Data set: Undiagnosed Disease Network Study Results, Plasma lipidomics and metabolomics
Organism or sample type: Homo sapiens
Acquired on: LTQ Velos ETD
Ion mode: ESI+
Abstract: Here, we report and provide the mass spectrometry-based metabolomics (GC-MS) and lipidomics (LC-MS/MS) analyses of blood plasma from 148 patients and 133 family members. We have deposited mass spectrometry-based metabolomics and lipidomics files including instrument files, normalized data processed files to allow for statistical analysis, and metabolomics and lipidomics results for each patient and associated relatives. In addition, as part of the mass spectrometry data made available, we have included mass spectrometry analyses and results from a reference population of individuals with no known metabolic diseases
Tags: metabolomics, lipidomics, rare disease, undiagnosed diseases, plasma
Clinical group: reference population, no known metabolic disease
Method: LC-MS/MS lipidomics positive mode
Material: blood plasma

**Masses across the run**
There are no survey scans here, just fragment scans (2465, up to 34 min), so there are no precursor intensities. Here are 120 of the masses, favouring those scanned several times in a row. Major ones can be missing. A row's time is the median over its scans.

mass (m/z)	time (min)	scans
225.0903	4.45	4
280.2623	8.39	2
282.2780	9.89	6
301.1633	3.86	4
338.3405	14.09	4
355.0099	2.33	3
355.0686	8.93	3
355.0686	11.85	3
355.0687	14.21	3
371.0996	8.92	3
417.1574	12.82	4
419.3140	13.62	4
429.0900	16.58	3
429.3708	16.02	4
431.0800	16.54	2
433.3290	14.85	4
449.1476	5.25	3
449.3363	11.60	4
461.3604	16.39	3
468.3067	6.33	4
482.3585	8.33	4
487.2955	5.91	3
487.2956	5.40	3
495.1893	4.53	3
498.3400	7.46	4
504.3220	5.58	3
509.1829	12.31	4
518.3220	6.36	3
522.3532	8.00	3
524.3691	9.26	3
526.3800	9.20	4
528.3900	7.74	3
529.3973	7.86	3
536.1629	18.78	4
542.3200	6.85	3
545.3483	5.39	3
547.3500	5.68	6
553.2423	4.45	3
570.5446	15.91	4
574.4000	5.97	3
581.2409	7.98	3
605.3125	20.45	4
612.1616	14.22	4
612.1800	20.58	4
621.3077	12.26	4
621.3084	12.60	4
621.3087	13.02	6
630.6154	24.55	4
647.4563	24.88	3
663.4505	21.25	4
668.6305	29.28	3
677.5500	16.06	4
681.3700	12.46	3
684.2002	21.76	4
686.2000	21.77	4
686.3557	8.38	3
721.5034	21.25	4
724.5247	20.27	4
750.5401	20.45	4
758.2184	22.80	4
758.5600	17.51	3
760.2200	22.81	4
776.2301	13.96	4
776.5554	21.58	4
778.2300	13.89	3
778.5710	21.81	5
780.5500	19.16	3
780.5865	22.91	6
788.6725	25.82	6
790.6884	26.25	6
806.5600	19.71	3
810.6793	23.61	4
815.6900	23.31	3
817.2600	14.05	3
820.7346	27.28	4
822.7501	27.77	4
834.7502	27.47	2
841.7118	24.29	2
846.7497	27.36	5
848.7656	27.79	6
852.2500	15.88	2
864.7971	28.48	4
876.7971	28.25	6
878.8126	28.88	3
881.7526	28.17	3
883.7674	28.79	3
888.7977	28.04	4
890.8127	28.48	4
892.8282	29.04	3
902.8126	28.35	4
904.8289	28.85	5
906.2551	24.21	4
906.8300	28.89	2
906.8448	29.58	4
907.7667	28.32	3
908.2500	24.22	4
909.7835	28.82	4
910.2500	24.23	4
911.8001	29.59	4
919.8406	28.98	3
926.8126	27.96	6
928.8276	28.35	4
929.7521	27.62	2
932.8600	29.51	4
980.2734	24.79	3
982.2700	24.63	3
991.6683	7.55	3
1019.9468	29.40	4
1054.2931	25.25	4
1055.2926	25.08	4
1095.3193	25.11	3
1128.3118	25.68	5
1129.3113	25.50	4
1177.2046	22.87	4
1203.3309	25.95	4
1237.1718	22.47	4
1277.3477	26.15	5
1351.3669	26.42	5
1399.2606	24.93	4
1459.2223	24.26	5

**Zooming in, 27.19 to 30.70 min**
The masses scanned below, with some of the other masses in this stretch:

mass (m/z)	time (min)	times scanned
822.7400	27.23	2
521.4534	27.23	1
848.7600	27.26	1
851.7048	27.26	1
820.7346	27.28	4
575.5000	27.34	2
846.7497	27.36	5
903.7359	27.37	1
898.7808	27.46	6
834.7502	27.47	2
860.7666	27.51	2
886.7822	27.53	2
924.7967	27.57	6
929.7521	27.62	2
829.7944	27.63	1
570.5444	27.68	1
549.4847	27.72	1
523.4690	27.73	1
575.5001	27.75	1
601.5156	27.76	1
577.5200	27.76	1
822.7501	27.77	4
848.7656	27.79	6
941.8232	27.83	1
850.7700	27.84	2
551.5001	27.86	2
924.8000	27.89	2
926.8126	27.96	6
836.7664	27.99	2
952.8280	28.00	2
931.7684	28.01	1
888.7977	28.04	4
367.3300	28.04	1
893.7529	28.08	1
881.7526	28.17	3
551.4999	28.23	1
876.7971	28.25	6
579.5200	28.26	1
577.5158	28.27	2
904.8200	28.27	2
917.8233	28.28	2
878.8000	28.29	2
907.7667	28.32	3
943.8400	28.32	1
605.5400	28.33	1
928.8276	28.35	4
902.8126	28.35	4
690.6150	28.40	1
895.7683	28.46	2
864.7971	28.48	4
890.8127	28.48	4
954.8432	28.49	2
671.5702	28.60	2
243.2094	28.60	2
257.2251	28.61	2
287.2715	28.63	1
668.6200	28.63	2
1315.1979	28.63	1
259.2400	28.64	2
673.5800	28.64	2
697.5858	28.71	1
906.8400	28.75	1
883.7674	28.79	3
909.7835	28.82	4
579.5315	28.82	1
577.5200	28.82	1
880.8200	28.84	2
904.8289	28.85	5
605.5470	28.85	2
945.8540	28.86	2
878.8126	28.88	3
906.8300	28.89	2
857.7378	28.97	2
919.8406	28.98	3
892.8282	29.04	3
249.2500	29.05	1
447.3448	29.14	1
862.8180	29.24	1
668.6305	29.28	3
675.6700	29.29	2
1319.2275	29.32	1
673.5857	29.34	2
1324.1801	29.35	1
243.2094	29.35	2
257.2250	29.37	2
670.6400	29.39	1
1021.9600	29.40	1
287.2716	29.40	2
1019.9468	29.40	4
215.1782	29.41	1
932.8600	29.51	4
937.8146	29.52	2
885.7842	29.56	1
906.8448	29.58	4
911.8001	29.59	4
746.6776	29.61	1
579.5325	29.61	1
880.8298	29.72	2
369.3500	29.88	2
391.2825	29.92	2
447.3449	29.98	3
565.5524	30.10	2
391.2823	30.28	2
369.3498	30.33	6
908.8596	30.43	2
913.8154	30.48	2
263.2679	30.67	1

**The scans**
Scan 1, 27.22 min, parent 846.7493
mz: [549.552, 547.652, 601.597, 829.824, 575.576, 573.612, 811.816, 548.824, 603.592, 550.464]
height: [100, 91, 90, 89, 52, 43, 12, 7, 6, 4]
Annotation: Ion formula probably C53H100NO6+. A better scan would help confirm this.

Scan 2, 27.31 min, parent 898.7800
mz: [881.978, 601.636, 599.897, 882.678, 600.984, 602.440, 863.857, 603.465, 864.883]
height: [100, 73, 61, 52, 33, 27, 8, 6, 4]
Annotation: The ion is C57H104NO6+. A better scan would help confirm this. Some main peaks are unassigned, so the spectrum may be mixed.

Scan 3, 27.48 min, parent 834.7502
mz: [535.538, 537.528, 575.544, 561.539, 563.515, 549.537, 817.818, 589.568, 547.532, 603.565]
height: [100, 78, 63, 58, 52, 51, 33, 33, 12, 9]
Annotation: The ion is C52H100NO6+. A better scan would help confirm this.

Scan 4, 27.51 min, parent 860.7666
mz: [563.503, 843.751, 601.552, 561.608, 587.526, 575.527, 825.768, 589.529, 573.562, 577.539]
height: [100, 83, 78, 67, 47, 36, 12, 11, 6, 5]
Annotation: The ion is C54H102NO6+. Estimated probability 0.92.
Peak assignments: 563.503 C36H67O4+; 575.527 C37H69NO3+•; 587.526 C38H69NO3+•; 601.552 C40H73O3+

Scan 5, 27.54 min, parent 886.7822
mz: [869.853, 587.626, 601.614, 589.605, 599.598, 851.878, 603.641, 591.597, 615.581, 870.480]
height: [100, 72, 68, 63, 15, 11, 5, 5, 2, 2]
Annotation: Ion formula probably C56H104NO6+.

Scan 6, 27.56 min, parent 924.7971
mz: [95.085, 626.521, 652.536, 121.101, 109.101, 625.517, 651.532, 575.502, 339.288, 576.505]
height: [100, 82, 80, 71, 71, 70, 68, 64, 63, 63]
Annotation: Lipid: TG 56:6 (C59H102O6, [M+NH4]+).
Peak assignments: 95.085 C7H11+; 109.101 C8H13+; 121.101 C9H13+; 339.288 C21H39O3+; 575.502 C37H67O4+; 625.517 C41H69O4+; 651.532 C43H71O4+

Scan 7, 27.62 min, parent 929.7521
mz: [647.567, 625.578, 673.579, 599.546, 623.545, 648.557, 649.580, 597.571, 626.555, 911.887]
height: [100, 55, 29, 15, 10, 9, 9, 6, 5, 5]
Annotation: Elutes with scan 6, and the two masses fit one molecule, C59H102O6, as [M+NH4]+ there and [M+Na]+ here. So this ion is probably C59H102NaO6+.

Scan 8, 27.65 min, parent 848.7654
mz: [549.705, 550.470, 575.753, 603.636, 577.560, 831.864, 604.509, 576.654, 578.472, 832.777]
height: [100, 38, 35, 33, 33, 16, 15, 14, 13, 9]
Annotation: Ion formula probably C53H102NO6+.

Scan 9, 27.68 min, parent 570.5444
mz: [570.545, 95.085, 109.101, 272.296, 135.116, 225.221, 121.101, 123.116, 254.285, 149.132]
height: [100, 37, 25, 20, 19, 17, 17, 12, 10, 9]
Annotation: Fragments with one fitting formula: 149.132 C11H17+, 135.116 C10H15+, 123.116 C9H15+, 121.101 C9H13+, 109.101 C8H13+, 95.085 C7H11+.

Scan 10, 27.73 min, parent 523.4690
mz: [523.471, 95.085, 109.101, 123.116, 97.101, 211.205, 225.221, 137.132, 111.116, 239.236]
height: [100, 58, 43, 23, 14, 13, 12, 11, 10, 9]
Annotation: The ion is C33H63O4+. Estimated probability 0.96. Class: Glycerolipids.
Peak assignments: 95.085 C7H11+; 97.101 C7H13+; 109.101 C8H13+; 111.116 C8H15+; 123.116 C9H15+; 137.132 C10H17+; 211.205 C14H27O+; 225.221 C15H29O+; 239.236 C16H31O+; 523.471 C33H63O4+ (precursor)

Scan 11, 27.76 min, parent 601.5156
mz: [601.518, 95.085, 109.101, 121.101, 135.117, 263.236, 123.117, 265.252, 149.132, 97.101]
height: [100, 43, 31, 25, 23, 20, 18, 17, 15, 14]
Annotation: Ion formula probably C39H69O4+. Estimated probability 0.85.
Peak assignments: 95.085 C7H11+; 97.101 C7H13+; 109.101 C8H13+; 121.101 C9H13+; 123.117 C9H15+; 135.117 C10H15+; 149.132 C11H17+; 263.236 C18H31O+; 265.252 C18H33O+; 601.518 C39H69O4+ (precursor)

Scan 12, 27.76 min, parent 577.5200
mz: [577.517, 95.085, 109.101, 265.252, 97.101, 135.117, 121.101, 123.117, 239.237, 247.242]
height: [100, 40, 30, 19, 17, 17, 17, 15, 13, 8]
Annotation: C37H69O4+; most likely C37H70O5 as [M+H-H2O]+. No structure assigned. Estimated probability 0.95.
Peak assignments: 95.085 C7H11+; 97.101 C7H13+; 109.101 C8H13+; 121.101 C9H13+; 123.117 C9H15+; 135.117 C10H15+; 239.237 C16H31O+; 247.242 C18H31+; 265.252 C18H33O+; 577.517 C37H69O4+ (precursor)

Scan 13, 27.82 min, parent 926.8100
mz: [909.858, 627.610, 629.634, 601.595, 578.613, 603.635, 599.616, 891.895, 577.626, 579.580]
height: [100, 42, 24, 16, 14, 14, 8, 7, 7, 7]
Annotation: The ion is C59H108NO6+. A better scan would help confirm this.

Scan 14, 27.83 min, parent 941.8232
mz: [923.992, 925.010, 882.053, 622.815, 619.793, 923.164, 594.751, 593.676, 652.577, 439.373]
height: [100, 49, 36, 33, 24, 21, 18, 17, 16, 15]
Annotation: Ion formula probably C59H109N2O6+. Another ion of the same compound would help confirm this.

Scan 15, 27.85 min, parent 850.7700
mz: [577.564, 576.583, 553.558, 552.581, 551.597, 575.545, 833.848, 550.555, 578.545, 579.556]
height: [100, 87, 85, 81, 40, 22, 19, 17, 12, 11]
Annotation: Ion formula probably C53H102NO6+. The selected precursor is its M+2 isotope peak. Estimated probability 0.61.

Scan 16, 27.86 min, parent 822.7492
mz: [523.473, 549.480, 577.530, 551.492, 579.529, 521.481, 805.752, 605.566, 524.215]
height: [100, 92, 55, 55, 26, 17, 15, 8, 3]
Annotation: The ion is C51H100NO6+. A better scan would help confirm this.

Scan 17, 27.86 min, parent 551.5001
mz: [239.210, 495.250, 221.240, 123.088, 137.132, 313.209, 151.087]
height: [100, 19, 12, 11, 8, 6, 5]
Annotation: The ion is C35H67O4+. A better scan would help confirm this.

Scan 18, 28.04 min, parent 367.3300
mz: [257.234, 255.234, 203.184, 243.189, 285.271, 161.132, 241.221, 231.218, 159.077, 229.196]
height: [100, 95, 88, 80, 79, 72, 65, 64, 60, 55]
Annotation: Ion formula probably C22H43N2O2+.

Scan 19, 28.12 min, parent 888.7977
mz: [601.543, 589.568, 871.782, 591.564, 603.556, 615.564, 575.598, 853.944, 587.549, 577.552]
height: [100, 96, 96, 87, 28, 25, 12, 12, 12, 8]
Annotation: Ion formula probably C56H106NO6+.

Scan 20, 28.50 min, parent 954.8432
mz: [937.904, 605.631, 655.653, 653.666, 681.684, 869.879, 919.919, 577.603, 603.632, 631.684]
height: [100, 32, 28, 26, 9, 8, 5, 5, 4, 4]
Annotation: Ion formula probably C61H112NO6+. Some main peaks are unassigned, so the spectrum may be mixed.

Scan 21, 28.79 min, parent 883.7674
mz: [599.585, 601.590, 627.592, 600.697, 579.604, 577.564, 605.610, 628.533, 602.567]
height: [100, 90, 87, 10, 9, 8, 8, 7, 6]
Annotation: The ion is C55H104NaO6+. A better scan would help confirm this. Estimated probability 0.97.
Peak assignments: 579.604 C39H79O2+; 627.592 C39H79O5+

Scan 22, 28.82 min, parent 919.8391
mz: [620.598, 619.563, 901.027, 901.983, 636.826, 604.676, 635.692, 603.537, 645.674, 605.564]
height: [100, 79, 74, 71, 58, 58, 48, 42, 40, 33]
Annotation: Ion formula probably C57H111N2O6+. Another ion of the same compound would help confirm this.

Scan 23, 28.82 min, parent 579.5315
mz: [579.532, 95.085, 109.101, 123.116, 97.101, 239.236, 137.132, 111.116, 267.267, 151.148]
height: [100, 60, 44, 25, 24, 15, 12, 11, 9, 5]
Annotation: Ion formula probably C37H71O4+.
Peak assignments: 95.085 C7H11+; 97.101 C7H13+; 109.101 C8H13+; 111.116 C8H15+; 123.116 C9H15+; 137.132 C10H17+; 151.148 C11H19+; 239.236 C16H31O+; 267.267 C18H35O+; 579.532 C37H71O4+ (precursor)

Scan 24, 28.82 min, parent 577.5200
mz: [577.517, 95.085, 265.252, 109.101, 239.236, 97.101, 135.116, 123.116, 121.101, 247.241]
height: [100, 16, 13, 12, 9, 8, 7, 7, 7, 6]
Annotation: C37H69O4+; most likely C37H70O5 as [M+H-H2O]+. No structure assigned. Estimated probability 0.95. Class: Glycerolipids.
Peak assignments: 95.085 C7H11+; 97.101 C7H13+; 109.101 C8H13+; 121.101 C9H13+; 123.116 C9H15+; 135.116 C10H15+; 239.236 C16H31O+; 247.241 C18H31+; 265.252 C18H33O+; 577.517 C37H69O4+ (precursor)

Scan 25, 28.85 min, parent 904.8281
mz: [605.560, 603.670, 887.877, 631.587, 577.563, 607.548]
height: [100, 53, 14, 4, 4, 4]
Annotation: The ion is C57H110NO6+. A better scan would help confirm this.

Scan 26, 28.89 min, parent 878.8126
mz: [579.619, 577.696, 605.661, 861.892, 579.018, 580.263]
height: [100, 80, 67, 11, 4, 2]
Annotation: Ion formula probably C55H108NO6+.

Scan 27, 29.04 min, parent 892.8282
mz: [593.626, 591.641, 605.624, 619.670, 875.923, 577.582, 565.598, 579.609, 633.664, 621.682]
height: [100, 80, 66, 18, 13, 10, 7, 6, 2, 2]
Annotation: Ion formula probably C56H110NO6+. A better scan would help confirm this. Estimated probability 0.79.
Peak assignments: 591.641 C41H83O+; 605.624 C41H81O2+; 619.670 C43H87O+

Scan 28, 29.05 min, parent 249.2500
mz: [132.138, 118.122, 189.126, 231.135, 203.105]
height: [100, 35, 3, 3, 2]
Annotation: No confident match or formula.

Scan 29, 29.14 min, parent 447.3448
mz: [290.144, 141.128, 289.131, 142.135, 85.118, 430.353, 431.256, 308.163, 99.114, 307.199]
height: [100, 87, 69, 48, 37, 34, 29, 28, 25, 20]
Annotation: Ion formula probably C28H47O4+. A better scan would help confirm this. Some main peaks are unassigned, so the spectrum may be mixed.

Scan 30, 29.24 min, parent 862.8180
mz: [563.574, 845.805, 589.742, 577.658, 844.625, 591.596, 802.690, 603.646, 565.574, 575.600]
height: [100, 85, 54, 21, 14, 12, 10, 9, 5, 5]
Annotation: Ion formula probably C55H108NO5+.

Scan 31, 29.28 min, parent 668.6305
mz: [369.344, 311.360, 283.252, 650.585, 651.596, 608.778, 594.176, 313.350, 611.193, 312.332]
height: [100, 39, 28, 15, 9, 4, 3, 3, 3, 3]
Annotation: The ion is C45H82NO2+. Some main peaks are unassigned, so the spectrum may be mixed.

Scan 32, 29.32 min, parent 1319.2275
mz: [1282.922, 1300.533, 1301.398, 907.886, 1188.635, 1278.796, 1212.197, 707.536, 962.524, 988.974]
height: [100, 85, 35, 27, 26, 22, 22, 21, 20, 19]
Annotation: The ion is C90H160NO4+. Another ion of the same compound would help confirm this.

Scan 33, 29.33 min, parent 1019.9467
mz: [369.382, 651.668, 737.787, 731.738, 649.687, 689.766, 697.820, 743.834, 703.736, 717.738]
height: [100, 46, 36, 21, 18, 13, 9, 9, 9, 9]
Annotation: Ion formula probably C72H123O2+. A better scan would help confirm this. Some main peaks are unassigned, so the spectrum may be mixed.

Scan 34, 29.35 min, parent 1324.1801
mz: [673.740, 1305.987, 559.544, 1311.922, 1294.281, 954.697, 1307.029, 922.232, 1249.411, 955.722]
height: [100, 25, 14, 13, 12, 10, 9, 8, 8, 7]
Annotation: Ion formula probably C90H156NaO4+. Another ion of the same compound would help confirm this. Some main peaks are unassigned, so the spectrum may be mixed.

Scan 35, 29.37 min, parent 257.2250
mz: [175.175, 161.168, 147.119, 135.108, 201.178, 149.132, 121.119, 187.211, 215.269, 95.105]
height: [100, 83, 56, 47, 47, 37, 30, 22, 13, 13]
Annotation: The ion is C19H29+. A better scan would help confirm this. Some main peaks are unassigned, so the spectrum may be mixed.

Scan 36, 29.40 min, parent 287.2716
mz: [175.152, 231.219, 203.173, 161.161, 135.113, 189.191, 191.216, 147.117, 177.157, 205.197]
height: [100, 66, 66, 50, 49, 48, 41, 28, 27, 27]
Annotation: The ion is C21H35+. A better scan would help confirm this. Some main peaks are unassigned, so the spectrum may be mixed.

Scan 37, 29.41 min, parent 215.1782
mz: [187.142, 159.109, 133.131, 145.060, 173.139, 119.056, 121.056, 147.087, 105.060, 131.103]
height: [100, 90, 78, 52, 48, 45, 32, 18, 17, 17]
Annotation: No confident match or formula.

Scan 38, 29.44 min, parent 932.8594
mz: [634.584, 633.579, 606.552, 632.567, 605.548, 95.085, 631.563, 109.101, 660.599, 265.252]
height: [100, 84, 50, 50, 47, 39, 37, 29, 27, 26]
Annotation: triacylglycerol; TG 56:2; C59H110O6; [M+NH4]+.
Peak assignments: 95.085 C7H11+; 109.101 C8H13+; 265.252 C18H33O+; 605.548 C39H73O4+; 631.563 C41H75O4+; 633.579 C41H77O4+

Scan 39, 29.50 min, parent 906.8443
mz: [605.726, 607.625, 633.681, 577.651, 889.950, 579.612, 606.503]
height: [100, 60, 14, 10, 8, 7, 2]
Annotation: Ion formula probably C57H112NO6+. A better scan would help confirm this.

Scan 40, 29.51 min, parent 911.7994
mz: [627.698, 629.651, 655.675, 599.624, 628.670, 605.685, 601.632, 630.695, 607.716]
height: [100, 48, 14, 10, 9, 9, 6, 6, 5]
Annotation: The ion is C57H108NaO6+. A better scan would help confirm this.

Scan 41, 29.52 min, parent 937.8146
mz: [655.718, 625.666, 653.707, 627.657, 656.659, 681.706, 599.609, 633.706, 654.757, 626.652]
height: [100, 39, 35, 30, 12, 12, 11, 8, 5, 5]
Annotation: Appears at about the same time as scan 38, and the two masses fit one molecule, C59H110O6, as [M+NH4]+ there and [M+Na]+ here. The ion is then C59H110NaO6+.

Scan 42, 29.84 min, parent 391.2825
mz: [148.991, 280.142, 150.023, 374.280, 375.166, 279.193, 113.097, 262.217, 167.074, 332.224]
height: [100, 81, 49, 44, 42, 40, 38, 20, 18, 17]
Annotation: Ion formula probably C24H39O4+. Some main peaks are unassigned, so the spectrum may be mixed.

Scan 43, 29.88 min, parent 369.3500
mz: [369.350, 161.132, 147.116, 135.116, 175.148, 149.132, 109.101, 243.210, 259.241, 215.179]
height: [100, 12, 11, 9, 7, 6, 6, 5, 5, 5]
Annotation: The ion is C27H45+. Estimated probability 1.00.
Peak assignments: 109.101 C8H13+; 135.116 C10H15+; 147.116 C11H15+; 149.132 C11H17+; 161.132 C12H17+; 175.148 C13H19+; 215.179 C16H23+; 243.210 C18H27+; 259.241 C19H31+; 369.350 C27H45+ (precursor)

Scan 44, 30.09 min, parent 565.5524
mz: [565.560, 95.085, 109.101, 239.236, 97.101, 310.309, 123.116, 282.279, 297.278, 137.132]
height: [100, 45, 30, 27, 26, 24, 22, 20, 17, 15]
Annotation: Ranked ion formulas (unconfirmed): C37H73O3+, score 0.54. If right, neutral C37H72O3, [M+H]+. Under C37H73O3+: peaks explained: 297.278 C19H37O2+, 239.236 C16H31O+, 137.132 C10H17+, 123.116 C9H15+, 109.101 C8H13+, 97.101 C7H13+, 95.085 C7H11+.

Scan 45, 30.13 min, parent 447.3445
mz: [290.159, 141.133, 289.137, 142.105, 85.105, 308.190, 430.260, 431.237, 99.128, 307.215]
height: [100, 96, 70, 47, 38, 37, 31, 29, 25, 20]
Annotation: Ion formula probably C28H47O4+. Some main peaks are unassigned, so the spectrum may be mixed.

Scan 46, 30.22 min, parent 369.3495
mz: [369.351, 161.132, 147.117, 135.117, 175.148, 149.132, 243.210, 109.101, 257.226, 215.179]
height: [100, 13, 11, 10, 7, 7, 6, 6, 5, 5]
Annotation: The ion is C27H45+. Estimated probability 1.00. Class: Steroids and steroid derivatives.
Peak assignments: 109.101 C8H13+; 135.117 C10H15+; 147.117 C11H15+; 149.132 C11H17+; 161.132 C12H17+; 175.148 C13H19+; 215.179 C16H23+; 243.210 C18H27+; 257.226 C19H29+; 369.351 C27H45+ (precursor)

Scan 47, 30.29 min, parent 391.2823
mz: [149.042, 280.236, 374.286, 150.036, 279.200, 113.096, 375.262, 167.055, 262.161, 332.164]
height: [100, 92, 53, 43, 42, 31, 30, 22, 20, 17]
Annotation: Ion formula probably C24H39O4+. Some main peaks are unassigned, so the spectrum may be mixed.

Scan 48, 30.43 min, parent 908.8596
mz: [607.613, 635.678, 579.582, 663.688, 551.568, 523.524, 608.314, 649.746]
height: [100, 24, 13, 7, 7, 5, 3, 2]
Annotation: The ion is C57H114NO6+. A better scan would help confirm this.

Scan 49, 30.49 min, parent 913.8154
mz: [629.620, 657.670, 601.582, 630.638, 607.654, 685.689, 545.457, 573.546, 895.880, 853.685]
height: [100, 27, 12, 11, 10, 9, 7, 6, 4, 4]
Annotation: C57H110NaO6+; most likely C57H110O6 as [M+Na]+. No structure assigned. Estimated probability 0.91. Class: Glycerolipids. A better scan would help confirm this.

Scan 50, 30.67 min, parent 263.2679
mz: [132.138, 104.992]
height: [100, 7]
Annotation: Ion formula probably C14H35N2O2+. Estimated probability 0.74.
Peak assignments: 132.138 C7H18NO+

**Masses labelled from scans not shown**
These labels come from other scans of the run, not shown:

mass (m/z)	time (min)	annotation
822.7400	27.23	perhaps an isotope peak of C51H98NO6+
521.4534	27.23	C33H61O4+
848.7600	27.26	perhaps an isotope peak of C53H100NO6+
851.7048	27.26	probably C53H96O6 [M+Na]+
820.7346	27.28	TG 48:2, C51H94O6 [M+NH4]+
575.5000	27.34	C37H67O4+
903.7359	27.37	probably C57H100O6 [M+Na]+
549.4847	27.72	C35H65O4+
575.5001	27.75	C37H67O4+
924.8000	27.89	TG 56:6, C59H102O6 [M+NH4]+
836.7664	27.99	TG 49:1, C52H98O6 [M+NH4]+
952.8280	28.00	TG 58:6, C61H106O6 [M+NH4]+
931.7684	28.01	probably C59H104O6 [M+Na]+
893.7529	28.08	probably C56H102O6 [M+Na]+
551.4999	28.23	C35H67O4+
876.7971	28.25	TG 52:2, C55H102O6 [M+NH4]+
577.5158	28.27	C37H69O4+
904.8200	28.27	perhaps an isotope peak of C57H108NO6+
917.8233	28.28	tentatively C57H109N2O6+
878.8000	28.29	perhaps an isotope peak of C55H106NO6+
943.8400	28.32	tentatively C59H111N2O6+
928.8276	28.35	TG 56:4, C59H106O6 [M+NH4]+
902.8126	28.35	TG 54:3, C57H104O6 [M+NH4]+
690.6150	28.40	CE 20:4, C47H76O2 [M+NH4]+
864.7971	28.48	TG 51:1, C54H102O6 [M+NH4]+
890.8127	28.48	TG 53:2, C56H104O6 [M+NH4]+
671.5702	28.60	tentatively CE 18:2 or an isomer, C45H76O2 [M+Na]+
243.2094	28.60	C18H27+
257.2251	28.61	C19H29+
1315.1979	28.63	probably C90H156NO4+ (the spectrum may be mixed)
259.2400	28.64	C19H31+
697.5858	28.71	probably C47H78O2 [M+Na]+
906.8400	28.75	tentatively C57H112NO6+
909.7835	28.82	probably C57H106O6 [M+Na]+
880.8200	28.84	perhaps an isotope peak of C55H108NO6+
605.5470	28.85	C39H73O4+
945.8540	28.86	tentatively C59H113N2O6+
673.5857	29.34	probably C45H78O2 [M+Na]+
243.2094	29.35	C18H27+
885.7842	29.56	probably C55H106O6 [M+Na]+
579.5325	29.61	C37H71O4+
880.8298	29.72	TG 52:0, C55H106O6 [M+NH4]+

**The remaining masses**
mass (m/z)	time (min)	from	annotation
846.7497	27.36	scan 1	tentatively C53H100NO6+
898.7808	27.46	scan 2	probably C57H104NO6+ (the spectrum may be mixed)
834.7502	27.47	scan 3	probably C52H100NO6+
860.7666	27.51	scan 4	C54H102NO6+
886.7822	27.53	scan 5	tentatively C56H104NO6+
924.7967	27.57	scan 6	TG 56:6, C59H102O6 [M+NH4]+
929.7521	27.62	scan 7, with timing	probably [M+Na]+ of the molecule that gives 924.7967 (TG 56:6)
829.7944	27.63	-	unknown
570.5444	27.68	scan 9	unknown
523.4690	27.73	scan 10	C33H63O4+
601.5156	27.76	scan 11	tentatively C39H69O4+
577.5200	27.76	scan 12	probably C37H70O5 [M+H-H2O]+
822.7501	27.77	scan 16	probably C51H100NO6+
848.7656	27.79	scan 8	tentatively C53H102NO6+
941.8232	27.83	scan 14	tentatively C59H109N2O6+
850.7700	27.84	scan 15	perhaps an isotope peak of C53H102NO6+
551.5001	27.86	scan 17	probably C35H67O4+
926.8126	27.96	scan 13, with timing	probably [M+NH4]+ of the molecule that gives 931.7684 (C59H104O6)
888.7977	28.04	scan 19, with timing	probably [M+NH4]+ of the molecule that gives 893.7529 (C56H102O6)
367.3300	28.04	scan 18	tentatively C22H43N2O2+
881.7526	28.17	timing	probably [M+Na]+ of the molecule that gives 876.7971 (TG 52:2)
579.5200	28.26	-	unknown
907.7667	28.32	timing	probably [M+Na]+ of the molecule that gives 902.8126 (TG 54:3)
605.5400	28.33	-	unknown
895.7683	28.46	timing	probably [M+Na]+ of the molecule that gives 890.8127 (TG 53:2)
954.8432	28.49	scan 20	tentatively C61H112NO6+ (the spectrum may be mixed)
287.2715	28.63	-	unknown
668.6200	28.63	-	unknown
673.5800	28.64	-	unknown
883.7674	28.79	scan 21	probably C55H104NaO6+
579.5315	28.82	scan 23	tentatively C37H71O4+
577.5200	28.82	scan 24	probably C37H70O5 [M+H-H2O]+
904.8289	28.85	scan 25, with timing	probably [M+NH4]+ of the molecule that gives 909.7835 (C57H106O6)
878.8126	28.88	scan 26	tentatively C55H108NO6+
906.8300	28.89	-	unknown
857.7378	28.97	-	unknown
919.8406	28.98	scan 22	tentatively C57H111N2O6+
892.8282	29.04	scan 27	tentatively C56H110NO6+
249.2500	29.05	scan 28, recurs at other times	unknown (perhaps background, or a peak's tail)
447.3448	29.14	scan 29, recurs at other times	tentatively C28H47O4+ (the spectrum may be mixed) (perhaps background, or a peak's tail)
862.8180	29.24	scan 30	tentatively C55H108NO5+
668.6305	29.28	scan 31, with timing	probably [M+NH4]+ of the molecule that gives 673.5857 (C45H78O2)
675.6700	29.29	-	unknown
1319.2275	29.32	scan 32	probably C90H160NO4+
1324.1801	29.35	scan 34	tentatively C90H156NaO4+ (the spectrum may be mixed)
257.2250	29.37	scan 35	probably C19H29+ (the spectrum may be mixed)
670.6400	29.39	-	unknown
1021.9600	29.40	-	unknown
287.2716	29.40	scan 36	probably C21H35+ (the spectrum may be mixed)
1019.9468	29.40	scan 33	tentatively C72H123O2+ (the spectrum may be mixed)
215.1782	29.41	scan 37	unknown
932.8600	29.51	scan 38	TG 56:2, C59H110O6 [M+NH4]+
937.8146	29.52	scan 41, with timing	probably [M+Na]+ of the molecule that gives 932.8600 (TG 56:2)
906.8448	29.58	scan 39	tentatively C57H112NO6+
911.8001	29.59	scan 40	probably C57H108NaO6+
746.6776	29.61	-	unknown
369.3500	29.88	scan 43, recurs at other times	C27H45+ (perhaps background, or a peak's tail)
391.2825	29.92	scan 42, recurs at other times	tentatively C24H39O4+ (the spectrum may be mixed) (perhaps background, or a peak's tail)
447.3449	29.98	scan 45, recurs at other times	tentatively C28H47O4+ (the spectrum may be mixed) (perhaps background, or a peak's tail)
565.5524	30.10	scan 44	unknown
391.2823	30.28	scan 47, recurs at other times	tentatively C24H39O4+ (the spectrum may be mixed) (perhaps background, or a peak's tail)
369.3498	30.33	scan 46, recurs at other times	C27H45+ (perhaps background, or a peak's tail)
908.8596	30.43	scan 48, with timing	probably [M+NH4]+ of the molecule that gives 913.8154 (C57H110O6)
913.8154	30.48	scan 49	probably C57H110O6 [M+Na]+
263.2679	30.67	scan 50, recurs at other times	tentatively C14H35N2O2+ (perhaps background, or a peak's tail)

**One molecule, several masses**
- At 27.57 min, 2 masses probably come from one molecule, TG 56:6 (C59H102O6): 924.7967 [M+NH4]+ and 929.7521 [M+Na]+.
- At 28.01 min, 2 masses probably come from one molecule, C59H104O6: 931.7684 [M+Na]+ and 926.8126 [M+NH4]+.
- At 28.08 min, 2 masses probably come from one molecule, C56H102O6: 893.7529 [M+Na]+ and 888.7977 [M+NH4]+.
- At 28.25 min, 2 masses probably come from one molecule, TG 52:2 (C55H102O6): 876.7971 [M+NH4]+ and 881.7526 [M+Na]+.
- At 28.35 min, 2 masses probably come from one molecule, TG 54:3 (C57H104O6): 902.8126 [M+NH4]+ and 907.7667 [M+Na]+.
- At 28.48 min, 2 masses probably come from one molecule, TG 53:2 (C56H104O6): 890.8127 [M+NH4]+ and 895.7683 [M+Na]+.
- At 28.82 min, 2 masses probably come from one molecule, C57H106O6: 909.7835 [M+Na]+ and 904.8289 [M+NH4]+.
- At 29.34 min, 2 masses probably come from one molecule, C45H78O2: 673.5857 [M+Na]+ and 668.6305 [M+NH4]+.
- At 29.51 min, 2 masses probably come from one molecule, TG 56:2 (C59H110O6): 932.8600 [M+NH4]+ and 937.8146 [M+Na]+.
- At 30.48 min, 2 masses probably come from one molecule, C57H110O6: 913.8154 [M+Na]+ and 908.8596 [M+NH4]+.